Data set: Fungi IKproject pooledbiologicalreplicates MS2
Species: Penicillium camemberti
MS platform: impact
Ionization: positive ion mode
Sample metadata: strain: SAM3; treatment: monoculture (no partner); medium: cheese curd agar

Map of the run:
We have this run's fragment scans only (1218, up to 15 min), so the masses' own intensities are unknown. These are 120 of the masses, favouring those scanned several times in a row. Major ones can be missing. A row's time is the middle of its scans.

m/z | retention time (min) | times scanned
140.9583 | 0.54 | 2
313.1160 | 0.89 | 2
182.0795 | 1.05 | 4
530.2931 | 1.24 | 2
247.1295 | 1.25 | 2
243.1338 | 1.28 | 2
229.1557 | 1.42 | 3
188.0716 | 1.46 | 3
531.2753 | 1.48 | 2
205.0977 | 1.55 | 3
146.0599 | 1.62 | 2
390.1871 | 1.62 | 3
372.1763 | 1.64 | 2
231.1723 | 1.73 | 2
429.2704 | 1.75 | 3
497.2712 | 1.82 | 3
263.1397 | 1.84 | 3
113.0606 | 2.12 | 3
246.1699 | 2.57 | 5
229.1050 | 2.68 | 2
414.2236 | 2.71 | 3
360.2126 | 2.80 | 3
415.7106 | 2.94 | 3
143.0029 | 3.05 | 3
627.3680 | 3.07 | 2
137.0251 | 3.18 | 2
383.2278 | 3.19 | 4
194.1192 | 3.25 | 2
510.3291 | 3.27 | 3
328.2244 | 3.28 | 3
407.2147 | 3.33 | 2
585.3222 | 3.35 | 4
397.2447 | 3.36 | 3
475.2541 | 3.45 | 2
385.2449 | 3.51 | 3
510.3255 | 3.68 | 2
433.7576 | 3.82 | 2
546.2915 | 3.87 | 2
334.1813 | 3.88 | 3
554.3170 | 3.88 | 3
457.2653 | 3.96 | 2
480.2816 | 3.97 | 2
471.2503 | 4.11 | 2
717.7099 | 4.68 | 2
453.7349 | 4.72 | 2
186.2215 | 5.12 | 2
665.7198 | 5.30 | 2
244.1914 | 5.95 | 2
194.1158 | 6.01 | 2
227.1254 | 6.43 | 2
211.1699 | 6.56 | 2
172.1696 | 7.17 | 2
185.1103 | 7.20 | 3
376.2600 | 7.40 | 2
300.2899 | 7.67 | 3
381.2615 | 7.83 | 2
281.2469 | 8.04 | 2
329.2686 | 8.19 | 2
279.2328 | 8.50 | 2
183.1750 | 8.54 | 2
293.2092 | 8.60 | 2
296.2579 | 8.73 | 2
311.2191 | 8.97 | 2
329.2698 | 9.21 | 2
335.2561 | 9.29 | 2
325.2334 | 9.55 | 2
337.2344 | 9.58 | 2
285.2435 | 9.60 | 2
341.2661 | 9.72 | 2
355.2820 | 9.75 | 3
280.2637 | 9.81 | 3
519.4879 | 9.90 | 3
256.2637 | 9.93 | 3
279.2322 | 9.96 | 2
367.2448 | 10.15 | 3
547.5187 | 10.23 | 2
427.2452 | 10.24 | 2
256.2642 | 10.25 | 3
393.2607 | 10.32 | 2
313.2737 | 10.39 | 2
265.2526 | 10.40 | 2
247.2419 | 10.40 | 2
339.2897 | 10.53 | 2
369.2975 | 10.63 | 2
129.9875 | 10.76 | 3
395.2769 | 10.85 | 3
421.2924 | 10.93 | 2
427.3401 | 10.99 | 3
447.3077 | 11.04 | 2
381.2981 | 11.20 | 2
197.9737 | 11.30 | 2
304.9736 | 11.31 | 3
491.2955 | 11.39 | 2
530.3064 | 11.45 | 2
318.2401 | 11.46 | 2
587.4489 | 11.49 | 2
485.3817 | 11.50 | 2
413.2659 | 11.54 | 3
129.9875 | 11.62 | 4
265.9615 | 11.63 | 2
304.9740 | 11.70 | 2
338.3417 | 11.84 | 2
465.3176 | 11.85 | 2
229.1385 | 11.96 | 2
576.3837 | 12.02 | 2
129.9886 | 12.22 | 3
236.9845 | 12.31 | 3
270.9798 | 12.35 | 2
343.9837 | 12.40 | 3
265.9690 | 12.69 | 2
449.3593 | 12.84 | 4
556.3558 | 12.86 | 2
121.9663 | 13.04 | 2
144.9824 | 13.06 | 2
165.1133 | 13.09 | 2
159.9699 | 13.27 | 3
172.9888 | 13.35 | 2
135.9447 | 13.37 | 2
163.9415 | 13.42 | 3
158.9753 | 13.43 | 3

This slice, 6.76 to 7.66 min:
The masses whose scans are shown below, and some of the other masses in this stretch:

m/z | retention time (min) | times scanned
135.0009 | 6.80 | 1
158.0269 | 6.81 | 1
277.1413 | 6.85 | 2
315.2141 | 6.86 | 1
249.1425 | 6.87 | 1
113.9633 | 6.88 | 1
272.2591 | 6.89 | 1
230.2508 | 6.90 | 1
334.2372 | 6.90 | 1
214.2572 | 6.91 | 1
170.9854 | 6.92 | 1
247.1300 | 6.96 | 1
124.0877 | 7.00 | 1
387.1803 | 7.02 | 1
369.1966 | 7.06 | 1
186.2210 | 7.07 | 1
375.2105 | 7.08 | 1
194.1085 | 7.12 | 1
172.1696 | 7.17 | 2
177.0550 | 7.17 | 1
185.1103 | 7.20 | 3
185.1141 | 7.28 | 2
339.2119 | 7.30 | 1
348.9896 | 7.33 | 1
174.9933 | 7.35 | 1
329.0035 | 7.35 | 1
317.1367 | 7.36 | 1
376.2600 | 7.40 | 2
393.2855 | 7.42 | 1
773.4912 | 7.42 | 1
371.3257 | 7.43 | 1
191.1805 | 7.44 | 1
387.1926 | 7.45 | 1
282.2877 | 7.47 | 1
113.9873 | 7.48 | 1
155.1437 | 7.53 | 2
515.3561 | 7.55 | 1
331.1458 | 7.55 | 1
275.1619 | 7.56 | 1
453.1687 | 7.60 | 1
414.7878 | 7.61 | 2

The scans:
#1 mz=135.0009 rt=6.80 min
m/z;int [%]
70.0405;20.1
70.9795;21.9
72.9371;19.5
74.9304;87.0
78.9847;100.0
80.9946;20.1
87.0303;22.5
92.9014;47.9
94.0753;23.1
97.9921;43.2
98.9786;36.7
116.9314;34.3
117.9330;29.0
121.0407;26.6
No annotation.

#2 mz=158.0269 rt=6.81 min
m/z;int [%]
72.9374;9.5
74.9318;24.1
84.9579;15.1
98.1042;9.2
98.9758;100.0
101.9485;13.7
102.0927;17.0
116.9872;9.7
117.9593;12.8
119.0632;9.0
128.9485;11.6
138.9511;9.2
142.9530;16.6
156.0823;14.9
No annotation.

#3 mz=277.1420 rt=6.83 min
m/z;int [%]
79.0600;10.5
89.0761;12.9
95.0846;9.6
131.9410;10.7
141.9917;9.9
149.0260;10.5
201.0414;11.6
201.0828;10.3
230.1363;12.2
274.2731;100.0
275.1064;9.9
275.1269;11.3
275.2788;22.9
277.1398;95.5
Not annotated.

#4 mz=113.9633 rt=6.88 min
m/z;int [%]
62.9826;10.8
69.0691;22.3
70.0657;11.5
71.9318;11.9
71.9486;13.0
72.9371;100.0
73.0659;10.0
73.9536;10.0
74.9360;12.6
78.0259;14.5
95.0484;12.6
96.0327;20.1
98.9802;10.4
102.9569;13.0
Not annotated.

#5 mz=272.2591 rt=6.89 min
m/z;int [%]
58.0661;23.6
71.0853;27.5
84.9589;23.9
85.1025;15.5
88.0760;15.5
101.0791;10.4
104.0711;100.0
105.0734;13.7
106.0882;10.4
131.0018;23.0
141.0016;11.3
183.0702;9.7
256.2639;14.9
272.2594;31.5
Likely formula C16H33NO2 ([M+H]+, ion C16H34NO2+).
Structure candidates, most likely first: 0.47 2-(Dodecyldimethylammonio)acetate, CCCCCCCCCCCC[N+](C)(C)CC(=O)[O-] as [M+H]+; 0.20 delmopinol, CCCC(CCC)CCCC1COCCN1CCO as [M+H]+; 0.06 Dodecyl methacrylate, C=C(C)C(=O)OCCCCCCCCCCCC as [M+NH4]+; 0.27 other
Peak formulas, by exact mass: 272.2594: precursor; 104.0711: C4H10NO2+ (loss of C12H24); 88.0760: C4H10NO+ (loss of C12H24O); 85.1025: C6H13+ (loss of C10H21NO2); 71.0853: C5H11+; 58.0661: C3H8N+

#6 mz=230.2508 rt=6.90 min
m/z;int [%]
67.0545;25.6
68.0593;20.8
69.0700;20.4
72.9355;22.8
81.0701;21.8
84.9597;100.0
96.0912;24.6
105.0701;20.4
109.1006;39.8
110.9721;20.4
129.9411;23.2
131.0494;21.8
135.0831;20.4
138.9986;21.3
No confident match or formula.

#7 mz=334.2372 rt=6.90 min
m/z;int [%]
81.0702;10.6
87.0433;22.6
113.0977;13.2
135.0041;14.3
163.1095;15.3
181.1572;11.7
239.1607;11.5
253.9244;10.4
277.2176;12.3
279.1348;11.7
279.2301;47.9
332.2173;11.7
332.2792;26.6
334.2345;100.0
Small ions: 87.0433 C4H7O2+, 81.0702 C6H9+.

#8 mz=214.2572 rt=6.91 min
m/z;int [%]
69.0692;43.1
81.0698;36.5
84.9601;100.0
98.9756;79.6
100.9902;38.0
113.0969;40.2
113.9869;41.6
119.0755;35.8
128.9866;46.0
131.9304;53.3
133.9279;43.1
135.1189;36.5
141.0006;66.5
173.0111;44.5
Not annotated.

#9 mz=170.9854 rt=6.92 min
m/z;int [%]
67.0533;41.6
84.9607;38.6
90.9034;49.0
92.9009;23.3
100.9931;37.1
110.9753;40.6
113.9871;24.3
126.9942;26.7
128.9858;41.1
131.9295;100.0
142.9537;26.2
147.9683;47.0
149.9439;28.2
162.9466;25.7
Losses from the precursor: C2H4 to 142.9537.

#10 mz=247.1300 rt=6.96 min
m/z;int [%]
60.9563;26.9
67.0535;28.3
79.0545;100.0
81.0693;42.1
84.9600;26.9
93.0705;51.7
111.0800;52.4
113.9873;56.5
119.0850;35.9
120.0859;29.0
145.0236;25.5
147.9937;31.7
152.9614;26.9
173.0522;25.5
Tentative composition C13H20NaO3+. Some main peaks are unassigned, so the spectrum may be mixed.

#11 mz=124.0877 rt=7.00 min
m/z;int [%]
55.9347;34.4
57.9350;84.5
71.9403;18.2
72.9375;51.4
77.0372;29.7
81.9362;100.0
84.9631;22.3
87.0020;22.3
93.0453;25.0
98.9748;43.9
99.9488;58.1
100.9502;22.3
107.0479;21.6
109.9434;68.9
Tentative composition C6H10N3+. This spectrum alone may not be enough to confirm it. Some main peaks are unassigned, so the spectrum may be mixed.

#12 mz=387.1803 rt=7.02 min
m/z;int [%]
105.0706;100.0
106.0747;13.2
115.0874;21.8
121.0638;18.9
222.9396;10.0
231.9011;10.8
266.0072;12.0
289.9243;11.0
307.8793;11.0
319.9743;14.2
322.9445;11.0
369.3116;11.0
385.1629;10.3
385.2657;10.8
Likely formula C22H26O6 ([M+H]+, ion C22H27O6+).

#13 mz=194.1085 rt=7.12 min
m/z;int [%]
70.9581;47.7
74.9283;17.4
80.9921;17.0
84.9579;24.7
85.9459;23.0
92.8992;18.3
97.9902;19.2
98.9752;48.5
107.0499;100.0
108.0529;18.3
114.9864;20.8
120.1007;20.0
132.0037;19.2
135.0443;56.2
Unknown.

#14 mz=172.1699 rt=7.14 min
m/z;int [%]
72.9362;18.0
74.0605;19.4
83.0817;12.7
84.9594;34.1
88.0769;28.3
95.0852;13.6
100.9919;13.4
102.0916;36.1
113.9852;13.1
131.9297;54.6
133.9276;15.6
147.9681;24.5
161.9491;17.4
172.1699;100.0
Likely formula C10H21NO ([M+H]+, ion C10H22NO+). Some main peaks are unassigned, so the spectrum may be mixed.

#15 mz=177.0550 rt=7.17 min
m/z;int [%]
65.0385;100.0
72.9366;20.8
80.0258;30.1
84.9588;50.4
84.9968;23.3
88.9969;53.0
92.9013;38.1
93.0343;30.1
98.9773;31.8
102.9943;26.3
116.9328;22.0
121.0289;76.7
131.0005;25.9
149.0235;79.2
Likely formula C10H8O3 ([M+H]+, ion C10H9O3+). Some main peaks are unassigned, so the spectrum may be mixed.

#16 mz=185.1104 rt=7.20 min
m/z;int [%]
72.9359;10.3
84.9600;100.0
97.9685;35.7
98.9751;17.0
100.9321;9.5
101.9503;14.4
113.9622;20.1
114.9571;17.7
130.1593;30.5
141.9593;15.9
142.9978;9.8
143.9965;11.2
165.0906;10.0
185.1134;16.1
Unassigned.

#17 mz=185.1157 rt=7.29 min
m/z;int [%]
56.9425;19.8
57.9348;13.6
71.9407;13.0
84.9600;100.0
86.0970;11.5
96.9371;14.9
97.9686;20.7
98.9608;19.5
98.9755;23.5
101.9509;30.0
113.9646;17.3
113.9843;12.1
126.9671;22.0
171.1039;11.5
Unknown.

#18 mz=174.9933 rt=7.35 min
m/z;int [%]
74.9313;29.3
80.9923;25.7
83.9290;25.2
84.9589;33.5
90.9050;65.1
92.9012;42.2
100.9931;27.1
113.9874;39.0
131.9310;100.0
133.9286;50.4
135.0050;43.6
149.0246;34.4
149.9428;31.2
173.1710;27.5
Losses from the precursor: C2H2O3 to 100.9931, C3H9NO2 to 83.9290.

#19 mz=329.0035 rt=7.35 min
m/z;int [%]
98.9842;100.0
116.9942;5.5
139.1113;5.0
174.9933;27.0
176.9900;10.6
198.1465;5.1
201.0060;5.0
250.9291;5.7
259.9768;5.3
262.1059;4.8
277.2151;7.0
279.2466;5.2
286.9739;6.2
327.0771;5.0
[M+K]+ of C10H14N2O4S2; best candidate, uncertain: sultiame, NS(=O)(=O)c1ccc(N2CCCCS2(=O)=O)cc1. Likely class: Benzene and substituted derivatives.
Structure candidates for C10H14N2O4S2 [M+K]+, most likely first: 0.58 sultiame, NS(=O)(=O)c1ccc(N2CCCCS2(=O)=O)cc1; 0.42 other
Peak formulas, by exact mass: 201.0060: C8H6KN2O2+; 176.9900: C6H6KN2S+ (loss of C4H8O4S); 174.9933: C3H8KN2O2S+ (loss of C7H6O2S); 98.9842: C2H4KO2+

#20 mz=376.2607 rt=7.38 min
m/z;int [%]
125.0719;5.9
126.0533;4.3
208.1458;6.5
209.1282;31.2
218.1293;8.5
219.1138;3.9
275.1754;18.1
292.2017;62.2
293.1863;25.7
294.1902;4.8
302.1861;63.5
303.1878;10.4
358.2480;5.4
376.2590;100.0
[M+H]+ of C21H33N3O3; best candidate, uncertain: CC(C)(C)C(=O)Nc1cc(NC(=O)C(C)(C)C)cc(NC(=O)C(C)(C)C)c1. Likely class: Benzene and substituted derivatives.
Structure candidates for C21H33N3O3 [M+H]+, most likely first: 0.70 CC(C)(C)C(=O)Nc1cc(NC(=O)C(C)(C)C)cc(NC(=O)C(C)(C)C)c1; 0.30 other
Peak formulas, by exact mass: 376.2590: precursor; 358.2480: C21H32N3O2+ (loss of H2O); 302.1861: C17H24N3O2+ (loss of C4H10O); 293.1863: C16H25N2O3+ (loss of C5H9N); 292.2017: C16H26N3O2+ (loss of C5H8O); 275.1754: C16H23N2O2+ (loss of C5H11NO); 219.1138: C12H15N2O2+ (loss of C9H19NO); 218.1293: C12H16N3O+ (loss of C9H18O2); 209.1282: C11H17N2O2+ (loss of C10H17NO); 208.1458: C11H18N3O+ (loss of C10H16O2); 125.0719: C6H9N2O+

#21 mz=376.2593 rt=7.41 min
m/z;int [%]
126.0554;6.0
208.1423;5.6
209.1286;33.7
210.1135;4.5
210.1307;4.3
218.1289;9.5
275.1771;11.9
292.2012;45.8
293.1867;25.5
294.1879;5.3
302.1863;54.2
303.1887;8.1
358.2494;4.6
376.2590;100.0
Likely CC(C)(C)C(=O)Nc1cc(NC(=O)C(C)(C)C)cc(NC(=O)C(C)(C)C)c1 (C21H33N3O3, [M+H]+). Likely class: Benzene and substituted derivatives.
Structure candidates for C21H33N3O3 [M+H]+, most likely first: 0.70 CC(C)(C)C(=O)Nc1cc(NC(=O)C(C)(C)C)cc(NC(=O)C(C)(C)C)c1; 0.30 other
Peak formulas, by exact mass: 376.2590: precursor; 358.2494: C21H32N3O2+ (loss of H2O); 302.1863: C17H24N3O2+ (loss of C4H10O); 293.1867: C16H25N2O3+ (loss of C5H9N); 292.2012: C16H26N3O2+ (piece *Nc1cc(NC(=O)C(C)(C)C)cc(NC(=O)C(C)(C)C)c1); 275.1771: C16H23N2O2+ (piece *c1cc(NC(=O)C(C)(C)C)cc(NC(=O)C(C)(C)C)c1); 218.1289: C12H16N3O+ (loss of C9H18O2); 210.1135: C11H16NO3+ (loss of C10H18N2); 209.1286: C11H17N2O2+ (loss of C10H17NO); 126.0554: C6H8NO2+

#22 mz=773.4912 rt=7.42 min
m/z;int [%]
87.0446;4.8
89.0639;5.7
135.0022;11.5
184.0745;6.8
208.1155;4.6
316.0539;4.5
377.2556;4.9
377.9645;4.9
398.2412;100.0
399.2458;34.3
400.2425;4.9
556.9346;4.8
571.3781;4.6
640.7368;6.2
Appears at about the same time as scan 21, and together they fit one molecule, C21H33N3O3, as [M+H]+ there and [2M+Na]+ here. [2M+Na]+ of C21H33N3O3; best candidate, uncertain: CC(C)(C)C(=O)Nc1cc(NC(=O)C(C)(C)C)cc(NC(=O)C(C)(C)C)c1. Likely class: Benzene and substituted derivatives. Another ion of the same compound would help confirm this.
Peak formulas, by exact mass: 87.0446: C4H7O2+

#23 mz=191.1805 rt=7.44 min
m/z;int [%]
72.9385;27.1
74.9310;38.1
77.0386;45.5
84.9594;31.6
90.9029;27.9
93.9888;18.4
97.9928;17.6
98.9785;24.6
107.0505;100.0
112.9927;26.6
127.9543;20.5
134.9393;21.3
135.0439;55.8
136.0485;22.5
Small ions: 77.0386 C6H5+.

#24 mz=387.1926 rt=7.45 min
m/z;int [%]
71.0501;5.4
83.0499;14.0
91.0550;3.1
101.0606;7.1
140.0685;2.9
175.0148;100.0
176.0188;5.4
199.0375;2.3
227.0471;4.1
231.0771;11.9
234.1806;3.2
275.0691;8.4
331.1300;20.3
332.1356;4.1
Tentative composition C21H27N2O5+.
Peak formulas, by exact mass: 331.1300: C17H19N2O5+ (loss of C4H8); 231.0771: C12H11N2O3+ (loss of C9H16O2); 227.0471: C12H7N2O3+ (loss of C9H20O2); 101.0606: C5H9O2+; 83.0499: C5H7O+; 71.0501: C4H7O+

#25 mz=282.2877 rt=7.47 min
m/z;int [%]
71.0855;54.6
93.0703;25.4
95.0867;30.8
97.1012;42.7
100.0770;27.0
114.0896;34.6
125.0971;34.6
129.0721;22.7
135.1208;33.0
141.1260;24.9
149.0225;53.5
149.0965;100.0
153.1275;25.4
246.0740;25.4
Small ions: 71.0855 C5H11+.

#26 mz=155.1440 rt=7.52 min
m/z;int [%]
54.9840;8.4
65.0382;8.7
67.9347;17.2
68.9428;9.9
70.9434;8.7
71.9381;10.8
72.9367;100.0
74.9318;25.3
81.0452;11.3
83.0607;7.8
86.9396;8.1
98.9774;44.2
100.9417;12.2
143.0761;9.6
Small ions: 83.0607 C4H7N2+.

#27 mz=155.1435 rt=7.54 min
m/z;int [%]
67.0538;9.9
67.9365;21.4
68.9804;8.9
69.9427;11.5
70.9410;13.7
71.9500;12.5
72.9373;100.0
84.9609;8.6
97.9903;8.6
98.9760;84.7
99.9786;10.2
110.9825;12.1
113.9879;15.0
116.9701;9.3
Tentative composition C10H19O+. Some main peaks are unassigned, so the spectrum may be mixed.

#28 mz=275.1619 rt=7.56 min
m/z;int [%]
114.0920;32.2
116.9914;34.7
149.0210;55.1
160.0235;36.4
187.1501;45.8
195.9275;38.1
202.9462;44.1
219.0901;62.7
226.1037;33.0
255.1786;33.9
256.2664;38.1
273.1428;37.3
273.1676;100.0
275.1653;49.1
No confident match or formula.

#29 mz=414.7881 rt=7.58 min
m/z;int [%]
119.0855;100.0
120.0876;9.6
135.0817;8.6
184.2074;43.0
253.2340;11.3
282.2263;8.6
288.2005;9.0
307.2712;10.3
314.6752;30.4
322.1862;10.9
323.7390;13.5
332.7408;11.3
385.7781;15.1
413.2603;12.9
Small ions: 135.0817 C9H11O+, 119.0855 C9H11+.

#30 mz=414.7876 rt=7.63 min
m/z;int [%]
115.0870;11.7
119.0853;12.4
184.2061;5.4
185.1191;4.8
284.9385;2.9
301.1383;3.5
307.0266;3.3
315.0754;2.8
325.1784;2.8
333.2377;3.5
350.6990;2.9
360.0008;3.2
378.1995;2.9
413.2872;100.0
Small ions: 119.0853 C9H11+, 115.0870 C5H11N2O+.

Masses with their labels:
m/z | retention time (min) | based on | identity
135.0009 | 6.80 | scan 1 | unknown
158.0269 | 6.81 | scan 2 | unknown
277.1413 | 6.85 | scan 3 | unknown
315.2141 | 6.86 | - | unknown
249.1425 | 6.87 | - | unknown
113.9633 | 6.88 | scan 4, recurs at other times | unknown (perhaps background, or a peak's tail)
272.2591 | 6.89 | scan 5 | probably C16H33NO2 [M+H]+
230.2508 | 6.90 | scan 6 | unknown
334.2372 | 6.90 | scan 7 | unknown
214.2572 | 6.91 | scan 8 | unknown
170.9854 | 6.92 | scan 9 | unknown
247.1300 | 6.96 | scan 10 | tentatively C13H20NaO3+ (the spectrum may be mixed)
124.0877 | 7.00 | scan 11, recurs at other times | tentatively C6H10N3+ (the spectrum may be mixed) (perhaps background, or a peak's tail)
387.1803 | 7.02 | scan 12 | probably C22H26O6 [M+H]+
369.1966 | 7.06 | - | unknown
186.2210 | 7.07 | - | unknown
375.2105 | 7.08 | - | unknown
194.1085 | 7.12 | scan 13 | unknown
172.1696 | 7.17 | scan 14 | probably C10H21NO [M+H]+ (the spectrum may be mixed)
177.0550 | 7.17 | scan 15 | probably C10H8O3 [M+H]+ (the spectrum may be mixed)
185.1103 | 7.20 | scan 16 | unknown
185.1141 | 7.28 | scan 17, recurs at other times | unknown (perhaps background, or a peak's tail)
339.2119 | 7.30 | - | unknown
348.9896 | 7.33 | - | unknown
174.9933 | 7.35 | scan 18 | unknown
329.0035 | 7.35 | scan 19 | tentatively sultiame, C10H14N2O4S2 [M+K]+
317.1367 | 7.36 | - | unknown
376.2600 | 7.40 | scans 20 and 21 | likely CC(C)(C)C(=O)Nc1cc(NC(=O)C(C)(C)C)cc(NC(=O)C(C)(C)C)c1, C21H33N3O3 [M+H]+, usually a lab contaminant
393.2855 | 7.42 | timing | probably [M+NH4]+ of the molecule that gives 376.2600 (C21H33N3O3), usually a lab contaminant
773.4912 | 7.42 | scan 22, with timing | probably [2M+Na]+ of the molecule that gives 376.2600 (C21H33N3O3), usually a lab contaminant
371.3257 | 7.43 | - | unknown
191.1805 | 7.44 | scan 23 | unknown
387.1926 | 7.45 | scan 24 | tentatively C21H27N2O5+
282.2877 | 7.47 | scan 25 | unknown
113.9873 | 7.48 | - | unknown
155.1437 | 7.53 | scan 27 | tentatively C10H19O+ (the spectrum may be mixed)
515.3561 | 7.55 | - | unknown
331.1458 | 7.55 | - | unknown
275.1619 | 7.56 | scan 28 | unknown
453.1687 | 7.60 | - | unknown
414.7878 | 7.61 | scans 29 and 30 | unknown

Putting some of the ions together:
- At 7.40 min, 3 masses probably come from one molecule, likely CC(C)(C)C(=O)Nc1cc(NC(=O)C(C)(C)C)cc(NC(=O)C(C)(C)C)c1 (C21H33N3O3), usually a lab contaminant: 376.2600 [M+H]+, 393.2855 [M+NH4]+ and 773.4912 [2M+Na]+.